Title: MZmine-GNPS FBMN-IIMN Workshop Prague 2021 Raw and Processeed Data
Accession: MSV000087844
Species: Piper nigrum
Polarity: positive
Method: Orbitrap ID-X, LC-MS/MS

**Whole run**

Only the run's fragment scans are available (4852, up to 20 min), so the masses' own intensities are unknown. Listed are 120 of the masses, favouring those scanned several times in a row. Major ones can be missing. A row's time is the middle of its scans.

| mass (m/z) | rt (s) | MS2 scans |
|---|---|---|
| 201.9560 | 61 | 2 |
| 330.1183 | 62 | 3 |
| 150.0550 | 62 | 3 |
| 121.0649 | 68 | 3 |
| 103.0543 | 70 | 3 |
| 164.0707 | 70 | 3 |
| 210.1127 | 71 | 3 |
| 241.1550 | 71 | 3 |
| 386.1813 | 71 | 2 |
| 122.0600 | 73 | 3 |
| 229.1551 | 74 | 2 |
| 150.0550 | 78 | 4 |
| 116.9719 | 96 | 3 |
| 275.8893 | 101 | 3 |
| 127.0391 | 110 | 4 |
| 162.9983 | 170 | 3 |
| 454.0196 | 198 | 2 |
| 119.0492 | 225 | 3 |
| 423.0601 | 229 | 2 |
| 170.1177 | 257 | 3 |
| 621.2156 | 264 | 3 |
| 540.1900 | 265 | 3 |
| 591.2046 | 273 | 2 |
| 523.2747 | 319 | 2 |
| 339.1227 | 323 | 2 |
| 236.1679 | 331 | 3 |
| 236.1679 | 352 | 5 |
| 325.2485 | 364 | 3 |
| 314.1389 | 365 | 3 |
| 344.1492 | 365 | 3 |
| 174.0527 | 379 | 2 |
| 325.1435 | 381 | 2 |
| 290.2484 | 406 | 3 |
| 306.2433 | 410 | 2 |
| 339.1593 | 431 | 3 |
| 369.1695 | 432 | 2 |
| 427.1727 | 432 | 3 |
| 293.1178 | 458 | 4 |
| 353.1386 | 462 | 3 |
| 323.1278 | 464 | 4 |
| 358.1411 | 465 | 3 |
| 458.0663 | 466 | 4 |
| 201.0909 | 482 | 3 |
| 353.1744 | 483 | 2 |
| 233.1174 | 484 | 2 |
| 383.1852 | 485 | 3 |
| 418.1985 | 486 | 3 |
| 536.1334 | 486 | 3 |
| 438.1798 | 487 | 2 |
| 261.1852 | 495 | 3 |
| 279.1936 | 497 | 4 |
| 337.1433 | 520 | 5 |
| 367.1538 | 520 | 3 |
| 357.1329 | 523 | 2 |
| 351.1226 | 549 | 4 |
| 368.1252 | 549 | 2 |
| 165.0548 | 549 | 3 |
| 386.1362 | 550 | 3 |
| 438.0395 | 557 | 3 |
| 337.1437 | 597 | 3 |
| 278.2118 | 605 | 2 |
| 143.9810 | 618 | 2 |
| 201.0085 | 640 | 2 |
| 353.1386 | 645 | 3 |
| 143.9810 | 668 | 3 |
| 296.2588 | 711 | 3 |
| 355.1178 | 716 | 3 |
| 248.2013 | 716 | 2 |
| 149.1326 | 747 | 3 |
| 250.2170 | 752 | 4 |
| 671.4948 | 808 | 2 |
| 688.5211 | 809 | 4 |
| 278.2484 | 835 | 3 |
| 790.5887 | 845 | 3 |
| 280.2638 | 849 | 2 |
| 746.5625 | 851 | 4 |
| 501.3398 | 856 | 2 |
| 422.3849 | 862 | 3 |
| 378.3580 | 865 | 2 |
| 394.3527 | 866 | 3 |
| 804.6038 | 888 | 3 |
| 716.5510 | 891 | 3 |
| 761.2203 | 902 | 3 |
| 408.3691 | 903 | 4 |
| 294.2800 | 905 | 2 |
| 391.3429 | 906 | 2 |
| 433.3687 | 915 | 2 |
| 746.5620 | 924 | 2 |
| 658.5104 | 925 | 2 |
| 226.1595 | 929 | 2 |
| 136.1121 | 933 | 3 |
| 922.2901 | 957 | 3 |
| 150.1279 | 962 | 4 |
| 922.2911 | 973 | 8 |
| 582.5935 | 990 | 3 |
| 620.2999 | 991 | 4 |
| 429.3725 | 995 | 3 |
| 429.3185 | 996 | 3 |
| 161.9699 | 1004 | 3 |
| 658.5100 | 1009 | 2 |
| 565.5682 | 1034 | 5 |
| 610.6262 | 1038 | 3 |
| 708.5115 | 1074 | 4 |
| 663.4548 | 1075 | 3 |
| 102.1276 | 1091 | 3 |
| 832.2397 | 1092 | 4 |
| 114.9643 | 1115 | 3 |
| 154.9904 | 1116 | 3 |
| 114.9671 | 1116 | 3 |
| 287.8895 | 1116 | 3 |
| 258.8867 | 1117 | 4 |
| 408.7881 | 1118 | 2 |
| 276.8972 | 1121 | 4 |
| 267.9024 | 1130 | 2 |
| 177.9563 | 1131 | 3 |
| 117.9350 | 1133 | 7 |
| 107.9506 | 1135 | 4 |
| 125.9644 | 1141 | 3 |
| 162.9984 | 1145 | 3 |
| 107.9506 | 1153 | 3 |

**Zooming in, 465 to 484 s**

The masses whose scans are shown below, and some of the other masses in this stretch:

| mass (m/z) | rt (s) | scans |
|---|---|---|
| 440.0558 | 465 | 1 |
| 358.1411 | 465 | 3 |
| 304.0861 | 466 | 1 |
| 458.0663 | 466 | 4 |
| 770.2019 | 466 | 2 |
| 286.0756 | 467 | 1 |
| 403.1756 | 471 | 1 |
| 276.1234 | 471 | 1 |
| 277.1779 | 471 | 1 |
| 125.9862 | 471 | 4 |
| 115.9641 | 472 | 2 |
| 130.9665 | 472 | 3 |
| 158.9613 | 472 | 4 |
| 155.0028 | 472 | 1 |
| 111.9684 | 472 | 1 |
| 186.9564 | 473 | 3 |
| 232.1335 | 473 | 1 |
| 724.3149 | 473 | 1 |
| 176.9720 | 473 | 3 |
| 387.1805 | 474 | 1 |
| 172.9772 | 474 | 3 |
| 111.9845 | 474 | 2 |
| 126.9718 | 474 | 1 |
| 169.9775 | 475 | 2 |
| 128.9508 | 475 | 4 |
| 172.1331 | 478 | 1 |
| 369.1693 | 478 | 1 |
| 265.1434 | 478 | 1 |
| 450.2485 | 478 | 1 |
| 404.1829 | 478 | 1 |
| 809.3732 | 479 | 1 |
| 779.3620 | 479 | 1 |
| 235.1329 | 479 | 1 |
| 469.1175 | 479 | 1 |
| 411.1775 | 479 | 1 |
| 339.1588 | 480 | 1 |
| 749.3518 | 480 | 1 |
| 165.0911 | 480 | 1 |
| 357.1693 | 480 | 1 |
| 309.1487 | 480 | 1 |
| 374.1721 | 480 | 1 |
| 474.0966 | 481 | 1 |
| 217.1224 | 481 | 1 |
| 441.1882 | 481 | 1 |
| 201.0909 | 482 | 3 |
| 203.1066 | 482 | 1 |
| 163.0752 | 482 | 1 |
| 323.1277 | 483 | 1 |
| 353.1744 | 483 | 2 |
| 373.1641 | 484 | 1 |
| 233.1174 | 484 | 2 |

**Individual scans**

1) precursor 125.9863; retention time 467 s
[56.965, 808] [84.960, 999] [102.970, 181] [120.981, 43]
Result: Reads as calcium adduct ion (CaC3H4NO2+). Estimated probability 0.65.

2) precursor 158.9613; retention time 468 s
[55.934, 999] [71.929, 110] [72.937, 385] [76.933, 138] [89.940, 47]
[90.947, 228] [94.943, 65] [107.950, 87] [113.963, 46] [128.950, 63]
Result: Reads as salt cluster ion. Estimated probability 0.80.

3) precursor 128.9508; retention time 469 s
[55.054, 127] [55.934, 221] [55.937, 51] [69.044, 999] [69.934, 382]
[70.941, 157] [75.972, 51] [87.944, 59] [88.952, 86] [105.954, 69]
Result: Not annotated.

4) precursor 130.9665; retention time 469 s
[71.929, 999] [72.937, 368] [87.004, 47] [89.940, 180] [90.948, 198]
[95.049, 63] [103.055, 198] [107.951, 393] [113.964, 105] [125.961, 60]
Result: Reads as inorganic or metal-containing ion. Estimated probability 0.80.

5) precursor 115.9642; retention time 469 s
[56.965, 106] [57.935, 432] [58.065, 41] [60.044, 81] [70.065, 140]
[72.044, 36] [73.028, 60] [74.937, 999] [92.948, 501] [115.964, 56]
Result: Reads as nickel adduct ion (NiC2H4NO+). Estimated probability 0.86.

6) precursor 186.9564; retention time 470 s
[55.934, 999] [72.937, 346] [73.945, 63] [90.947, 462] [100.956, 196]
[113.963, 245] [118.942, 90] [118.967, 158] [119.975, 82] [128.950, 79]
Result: Reads as inorganic or metal-containing ion. Estimated probability 0.80.

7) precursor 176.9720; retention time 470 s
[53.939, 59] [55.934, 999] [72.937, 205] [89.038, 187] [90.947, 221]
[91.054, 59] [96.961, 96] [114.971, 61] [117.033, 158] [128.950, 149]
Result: Reads as inorganic or metal-containing ion. Estimated probability 0.80.

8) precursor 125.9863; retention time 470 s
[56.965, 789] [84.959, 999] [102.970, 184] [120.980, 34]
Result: Reads as calcium adduct ion (CaC3H4NO2+). Estimated probability 0.65.

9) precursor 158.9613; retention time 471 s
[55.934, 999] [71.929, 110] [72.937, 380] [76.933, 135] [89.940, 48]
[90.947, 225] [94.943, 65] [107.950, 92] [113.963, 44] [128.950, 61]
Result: Reads as salt cluster ion. Estimated probability 0.80.

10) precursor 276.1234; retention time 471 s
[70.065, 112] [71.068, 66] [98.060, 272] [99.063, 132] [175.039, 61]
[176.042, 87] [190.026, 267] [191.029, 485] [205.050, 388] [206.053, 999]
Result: Likely formula C15H17NO4 ([M+H]+, ion C15H18NO4+). Some main peaks are unassigned, so the spectrum may be mixed.

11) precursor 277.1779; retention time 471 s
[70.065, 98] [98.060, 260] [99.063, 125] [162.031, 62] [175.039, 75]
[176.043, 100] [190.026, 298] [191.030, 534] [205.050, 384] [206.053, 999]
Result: Small ions: 98.060 C5H8NO+, 70.065 C4H8N+.

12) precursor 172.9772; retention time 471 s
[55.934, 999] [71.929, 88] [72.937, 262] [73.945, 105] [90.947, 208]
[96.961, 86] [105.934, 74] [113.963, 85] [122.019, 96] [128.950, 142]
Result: Reads as inorganic or metal-containing ion. Estimated probability 0.80.

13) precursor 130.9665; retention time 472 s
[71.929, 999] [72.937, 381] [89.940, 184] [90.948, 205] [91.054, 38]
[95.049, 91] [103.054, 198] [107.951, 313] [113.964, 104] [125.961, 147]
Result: Reads as inorganic or metal-containing ion. Estimated probability 0.80.

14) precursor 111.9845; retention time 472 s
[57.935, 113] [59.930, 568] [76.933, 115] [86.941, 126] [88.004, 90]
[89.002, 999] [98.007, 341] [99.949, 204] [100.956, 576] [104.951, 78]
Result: Reads as inorganic or metal-containing ion. Estimated probability 0.80.

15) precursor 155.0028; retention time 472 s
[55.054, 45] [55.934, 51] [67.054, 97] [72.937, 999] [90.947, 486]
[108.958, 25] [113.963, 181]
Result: Reads as inorganic or metal-containing ion. Estimated probability 0.80.

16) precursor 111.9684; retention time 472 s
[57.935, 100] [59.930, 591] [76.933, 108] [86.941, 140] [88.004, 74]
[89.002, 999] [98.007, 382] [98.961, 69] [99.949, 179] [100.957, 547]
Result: Reads as inorganic or metal-containing ion. Estimated probability 0.80.

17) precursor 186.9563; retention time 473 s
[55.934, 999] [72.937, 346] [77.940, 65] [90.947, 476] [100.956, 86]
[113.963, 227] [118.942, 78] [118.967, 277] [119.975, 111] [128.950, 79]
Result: Reads as inorganic or metal-containing ion. Estimated probability 0.80.

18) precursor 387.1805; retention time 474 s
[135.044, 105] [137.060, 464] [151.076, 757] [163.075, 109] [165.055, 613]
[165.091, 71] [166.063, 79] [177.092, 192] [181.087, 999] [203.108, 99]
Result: Composition C22H27O6+; not identified further. This scan alone may not settle the call.

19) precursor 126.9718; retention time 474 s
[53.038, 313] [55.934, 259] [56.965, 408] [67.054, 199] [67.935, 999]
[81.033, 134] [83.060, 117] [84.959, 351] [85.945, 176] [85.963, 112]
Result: Reads as inorganic or metal-containing ion. Estimated probability 0.80.

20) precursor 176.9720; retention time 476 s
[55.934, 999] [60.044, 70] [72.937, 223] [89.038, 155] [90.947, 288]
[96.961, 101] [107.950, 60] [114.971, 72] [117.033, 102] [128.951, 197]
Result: Reads as inorganic or metal-containing ion. Estimated probability 0.80.

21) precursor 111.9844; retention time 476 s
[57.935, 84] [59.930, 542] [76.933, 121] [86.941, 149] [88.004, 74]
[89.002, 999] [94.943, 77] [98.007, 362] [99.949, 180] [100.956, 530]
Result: Reads as inorganic or metal-containing ion. Estimated probability 0.80.

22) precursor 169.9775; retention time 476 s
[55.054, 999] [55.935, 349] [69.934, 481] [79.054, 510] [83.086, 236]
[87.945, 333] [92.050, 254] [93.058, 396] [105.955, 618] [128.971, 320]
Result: Unknown.

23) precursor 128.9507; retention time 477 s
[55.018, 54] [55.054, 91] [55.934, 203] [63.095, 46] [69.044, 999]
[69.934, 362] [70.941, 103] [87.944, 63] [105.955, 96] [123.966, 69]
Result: No confident match or formula.

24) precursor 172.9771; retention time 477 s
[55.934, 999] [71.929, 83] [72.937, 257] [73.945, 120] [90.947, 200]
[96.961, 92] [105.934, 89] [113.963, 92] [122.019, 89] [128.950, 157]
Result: Reads as inorganic or metal-containing ion. Estimated probability 0.80.

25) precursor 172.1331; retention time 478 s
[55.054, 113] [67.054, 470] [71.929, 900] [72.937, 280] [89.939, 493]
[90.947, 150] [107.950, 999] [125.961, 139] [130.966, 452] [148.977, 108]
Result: Best ion formula, uncertain: C9H18NO2+. This ion alone may not settle the call. Some main peaks are unassigned, so the spectrum may be mixed.

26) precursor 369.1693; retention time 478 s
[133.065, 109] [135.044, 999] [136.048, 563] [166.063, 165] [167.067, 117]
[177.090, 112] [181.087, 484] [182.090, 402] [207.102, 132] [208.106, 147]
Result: Best ion formula, uncertain: C22H25O5+. This ion alone may not settle the call.

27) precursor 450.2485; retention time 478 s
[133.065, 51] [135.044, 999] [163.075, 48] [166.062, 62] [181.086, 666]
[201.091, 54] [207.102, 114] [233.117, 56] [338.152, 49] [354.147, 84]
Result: Tentatively COCC(Cc1ccc2c(c1)OCO2)C(COC)Cc1cc(OC)c(OC)c(OC)c1 (C24H32O7, [M+NH4]+). Estimated probability 0.69.
Possible structures for C24H32O7 [M+NH4]+ (probability):
COCC(Cc1ccc2c(c1)OCO2)C(COC)Cc1cc(OC)c(OC)c(OC)c1, p=69%
something else, p=31%
Peaks:
133.065 C9H9O+
135.044 C8H7O2+
163.075 C10H11O2+
181.086 C10H13O3+
201.091 C13H13O2+
207.102 C12H15O3+
233.117 C14H17O3+

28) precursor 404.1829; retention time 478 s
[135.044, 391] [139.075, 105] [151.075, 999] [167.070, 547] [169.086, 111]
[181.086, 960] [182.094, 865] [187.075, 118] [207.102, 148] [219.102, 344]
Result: Candidate ion formulas, none certain: C18H31NO7P+ 0.63. Under C18H31NO7P+: assigned ions: 219.102 C13H15O3+, 207.102 C12H15O3+, 187.075 C12H11O2+, 182.094 C6H17NO3P+, 181.086 C10H13O3+, 169.086 C9H13O3+, 167.070 C9H11O3+, 151.075 C9H11O2+, 139.075 C8H11O2+, 135.044 C8H7O2+.

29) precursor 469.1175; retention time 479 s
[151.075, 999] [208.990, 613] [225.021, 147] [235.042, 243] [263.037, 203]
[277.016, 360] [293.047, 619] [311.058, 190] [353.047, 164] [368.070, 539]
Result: Candidate ion formulas, none certain: C21H25O10S+ 0.53. Top candidate: [M+H]+ of C21H24O10S. Under C21H25O10S+: assigned ions: 353.047 C19H13O5S+, 311.058 C14H15O6S+, 293.047 C14H13O5S+, 277.016 C13H9O5S+, 263.037 C13H11O4S+, 235.042 C12H11O3S+, 225.021 C10H9O4S+, 208.990 C9H5O4S+, 151.075 C9H11O2+.

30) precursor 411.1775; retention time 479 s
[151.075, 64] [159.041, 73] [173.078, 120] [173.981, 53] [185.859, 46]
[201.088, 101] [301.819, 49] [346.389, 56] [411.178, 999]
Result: Best ion formula, uncertain: C22H28NaO6+. Estimated probability 0.72.
Possible structures for C22H28O6 [M+Na]+ (probability):
COc1ccc(CC2COC(c3ccc(OC)c(OC)c3)C2CO)cc1OC, p=10%
COc1ccc(C2c3cc(OC)c(OC)cc3CC(CO)C2CO)cc1OC, p=3%
something else, p=87%
Peaks:
151.075 C9H11O2+
159.041 C8H8NaO2+
173.078 C6H14NaO4+
201.088 C11H14NaO2+
411.178 C22H28NaO6+ (precursor)

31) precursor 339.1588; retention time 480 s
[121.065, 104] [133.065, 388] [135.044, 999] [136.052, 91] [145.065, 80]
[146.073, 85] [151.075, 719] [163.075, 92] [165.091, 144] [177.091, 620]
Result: Composition C21H23O4+; not identified further. Estimated probability 0.99.
Peaks:
121.065 C8H9O+
133.065 C9H9O+
135.044 C8H7O2+
145.065 C10H9O+
151.075 C9H11O2+
163.075 C10H11O2+
165.091 C10H13O2+
177.091 C11H13O2+

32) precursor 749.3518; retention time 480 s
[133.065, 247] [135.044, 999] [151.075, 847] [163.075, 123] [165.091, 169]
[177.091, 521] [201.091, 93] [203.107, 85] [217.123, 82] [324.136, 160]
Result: Best ion formula, uncertain: C42H53O12+. Estimated probability 0.59.
Peaks:
133.065 C9H9O+
135.044 C8H7O2+
151.075 C9H11O2+
163.075 C10H11O2+
165.091 C10H13O2+
177.091 C11H13O2+
201.091 C13H13O2+
203.107 C13H15O2+
217.123 C14H17O2+
324.136 C20H20O4+•

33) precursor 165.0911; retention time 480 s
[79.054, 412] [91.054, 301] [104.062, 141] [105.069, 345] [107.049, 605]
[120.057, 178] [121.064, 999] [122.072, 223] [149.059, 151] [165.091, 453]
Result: Composition C10H13O2+; not identified further. Estimated probability 1.00.
Peaks:
79.054 C6H7+ loss of C4H6O2
91.054 C7H7+ loss of C3H6O2
104.062 C8H8+•
105.069 C8H9+ loss of C2H4O2
107.049 C7H7O+ loss of C3H6O
120.057 C8H8O+•
121.064 C8H9O+ loss of C2H4O
122.072 C8H10O+•
149.059 C9H9O2+ loss of CH4
165.091 C10H13O2+ (precursor)

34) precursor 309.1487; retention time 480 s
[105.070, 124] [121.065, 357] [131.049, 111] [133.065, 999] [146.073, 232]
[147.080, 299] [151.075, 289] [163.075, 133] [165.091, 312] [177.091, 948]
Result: Composition C20H21O3+; not identified further. Estimated probability 0.99.
Peaks:
105.070 C8H9+
121.065 C8H9O+
131.049 C9H7O+
133.065 C9H9O+
146.073 C10H10O+•
147.080 C10H11O+
151.075 C9H11O2+
163.075 C10H11O2+
165.091 C10H13O2+
177.091 C11H13O2+

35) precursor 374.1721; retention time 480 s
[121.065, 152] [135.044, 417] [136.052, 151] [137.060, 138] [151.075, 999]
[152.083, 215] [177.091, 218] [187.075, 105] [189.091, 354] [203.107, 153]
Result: Small ions: 151.075 C9H11O2+, 137.060 C8H9O2+, 121.065 C8H9O+. Candidate ion formulas, none certain: C19H24N3O5+ 0.21.

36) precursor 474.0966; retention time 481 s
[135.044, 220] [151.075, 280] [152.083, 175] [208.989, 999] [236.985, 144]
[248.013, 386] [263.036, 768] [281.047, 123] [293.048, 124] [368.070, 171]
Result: Reads as metal adduct ion. Estimated probability 0.56.

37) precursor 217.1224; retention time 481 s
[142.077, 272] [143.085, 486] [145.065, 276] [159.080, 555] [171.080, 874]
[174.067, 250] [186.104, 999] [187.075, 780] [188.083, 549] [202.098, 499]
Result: Composition C14H17O2+; not identified further. Estimated probability 1.00.
Peaks:
142.077 C11H10+•
143.085 C11H11+ loss of C3H6O2
145.065 C10H9O+ loss of C4H8O
159.080 C11H11O+ loss of C3H6O
171.080 C12H11O+ loss of C2H6O
174.067 C11H10O2+•
186.104 C13H14O+•
187.075 C12H11O2+ loss of C2H6
188.083 C12H12O2+•
202.098 C13H14O2+•

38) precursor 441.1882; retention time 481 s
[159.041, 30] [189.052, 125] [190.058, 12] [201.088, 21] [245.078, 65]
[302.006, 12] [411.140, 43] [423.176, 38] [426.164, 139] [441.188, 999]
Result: Likely formula C23H30O7 ([M+Na]+, ion C23H30NaO7+). Estimated probability 0.98.
Peaks:
159.041 C8H8NaO2+
189.052 C9H10NaO3+
201.088 C11H14NaO2+
245.078 C12H14NaO4+
411.140 C21H24NaO7+ loss of C2H6
423.176 C23H28NaO6+ loss of H2O
426.164 C22H27NaO7+•
441.188 C23H30NaO7+ (precursor)

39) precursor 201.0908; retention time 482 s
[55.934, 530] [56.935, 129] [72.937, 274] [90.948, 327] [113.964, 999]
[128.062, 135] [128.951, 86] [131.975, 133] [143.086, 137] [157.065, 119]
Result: Composition C13H13O2+; not identified further. This scan alone may not settle the call. Some main peaks are unassigned, so the spectrum may be mixed.

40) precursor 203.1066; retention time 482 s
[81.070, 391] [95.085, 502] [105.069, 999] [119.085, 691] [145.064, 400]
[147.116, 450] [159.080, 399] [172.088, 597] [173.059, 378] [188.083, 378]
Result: Composition C13H15O2+; not identified further. Estimated probability 0.99.
Peaks:
81.070 C6H9+
95.085 C7H11+
105.069 C8H9+ loss of C5H6O2
119.085 C9H11+ loss of C4H4O2
145.064 C10H9O+ loss of C3H6O
147.116 C11H15+ loss of C2O2
159.080 C11H11O+ loss of C2H4O
172.088 C12H12O+•
173.059 C11H9O2+ loss of C2H6
188.083 C12H12O2+•

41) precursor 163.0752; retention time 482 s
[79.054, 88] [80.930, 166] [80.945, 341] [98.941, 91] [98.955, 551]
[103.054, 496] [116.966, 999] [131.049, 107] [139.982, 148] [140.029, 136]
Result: Composition C10H11O2+; not identified further. Possibly formed in the source. Some main peaks are unassigned, so the spectrum may be mixed.

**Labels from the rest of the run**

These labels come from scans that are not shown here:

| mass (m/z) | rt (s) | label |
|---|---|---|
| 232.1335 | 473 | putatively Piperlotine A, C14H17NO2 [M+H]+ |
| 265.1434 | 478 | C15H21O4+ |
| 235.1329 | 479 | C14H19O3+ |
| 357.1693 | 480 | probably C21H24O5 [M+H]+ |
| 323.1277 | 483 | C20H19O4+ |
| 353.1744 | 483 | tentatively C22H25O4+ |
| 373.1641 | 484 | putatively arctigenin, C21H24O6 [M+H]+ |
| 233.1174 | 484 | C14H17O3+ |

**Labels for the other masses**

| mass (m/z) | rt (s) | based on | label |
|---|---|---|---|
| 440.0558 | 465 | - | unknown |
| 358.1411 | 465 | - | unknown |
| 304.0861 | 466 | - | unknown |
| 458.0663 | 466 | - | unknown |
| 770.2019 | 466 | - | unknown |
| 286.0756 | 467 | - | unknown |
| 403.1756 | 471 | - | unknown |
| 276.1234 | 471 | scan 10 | probably C15H17NO4 [M+H]+ (the spectrum may be mixed) |
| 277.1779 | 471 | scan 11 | unknown |
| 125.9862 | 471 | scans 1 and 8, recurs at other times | probably a calcium adduct ion (perhaps background, or a peak's tail) |
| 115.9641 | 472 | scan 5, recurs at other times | probably a nickel adduct ion (perhaps background, or a peak's tail) |
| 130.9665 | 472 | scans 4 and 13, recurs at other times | probably an inorganic or metal-containing ion (perhaps background, or a peak's tail) |
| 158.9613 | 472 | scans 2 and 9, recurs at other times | probably a salt cluster ion (perhaps background, or a peak's tail) |
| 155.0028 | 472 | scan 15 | probably an inorganic or metal-containing ion |
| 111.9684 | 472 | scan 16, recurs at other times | probably an inorganic or metal-containing ion (perhaps background, or a peak's tail) |
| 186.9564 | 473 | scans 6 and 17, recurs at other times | probably an inorganic or metal-containing ion (perhaps background, or a peak's tail) |
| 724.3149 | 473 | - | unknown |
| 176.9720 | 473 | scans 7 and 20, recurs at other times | probably an inorganic or metal-containing ion (perhaps background, or a peak's tail) |
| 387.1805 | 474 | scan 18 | probably C22H27O6+ |
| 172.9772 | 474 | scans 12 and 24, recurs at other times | probably an inorganic or metal-containing ion (perhaps background, or a peak's tail) |
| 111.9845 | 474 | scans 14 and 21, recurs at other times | probably an inorganic or metal-containing ion (perhaps background, or a peak's tail) |
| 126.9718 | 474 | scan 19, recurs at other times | probably an inorganic or metal-containing ion (perhaps background, or a peak's tail) |
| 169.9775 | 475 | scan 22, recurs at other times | unknown (perhaps background, or a peak's tail) |
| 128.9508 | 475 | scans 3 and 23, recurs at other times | unknown (perhaps background, or a peak's tail) |
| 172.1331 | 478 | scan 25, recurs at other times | tentatively C9H18NO2+ (the spectrum may be mixed) (perhaps background, or a peak's tail) |
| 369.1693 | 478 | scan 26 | tentatively C22H25O5+ |
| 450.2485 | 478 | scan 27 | tentatively COCC(Cc1ccc2c(c1)OCO2)C(COC)Cc1cc(OC)c(OC)c(OC)c1, C24H32O7 [M+NH4]+ |
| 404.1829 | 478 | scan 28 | unknown |
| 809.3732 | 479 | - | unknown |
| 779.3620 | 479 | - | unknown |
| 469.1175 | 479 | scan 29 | unknown |
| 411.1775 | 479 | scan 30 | tentatively C22H28NaO6+ |
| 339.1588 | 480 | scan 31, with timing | probably [M+H-H2O]+ of the molecule that gives 357.1693 (C21H24O5) |
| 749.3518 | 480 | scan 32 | tentatively C42H53O12+ |
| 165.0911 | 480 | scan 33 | C10H13O2+ |
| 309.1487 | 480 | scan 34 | C20H21O3+ |
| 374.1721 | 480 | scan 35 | unknown |
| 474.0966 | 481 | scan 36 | probably a metal adduct ion |
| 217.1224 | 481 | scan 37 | C14H17O2+ |
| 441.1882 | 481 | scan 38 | probably C23H30O7 [M+Na]+ |
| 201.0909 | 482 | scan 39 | probably C13H13O2+ (the spectrum may be mixed) |
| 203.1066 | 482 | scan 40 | C13H15O2+ |
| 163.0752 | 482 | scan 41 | probably C10H11O2+ (the spectrum may be mixed) |

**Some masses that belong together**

- At 480 s, 2 masses probably come from one molecule, C21H24O5: 357.1693 [M+H]+ and 339.1588 [M+H-H2O]+.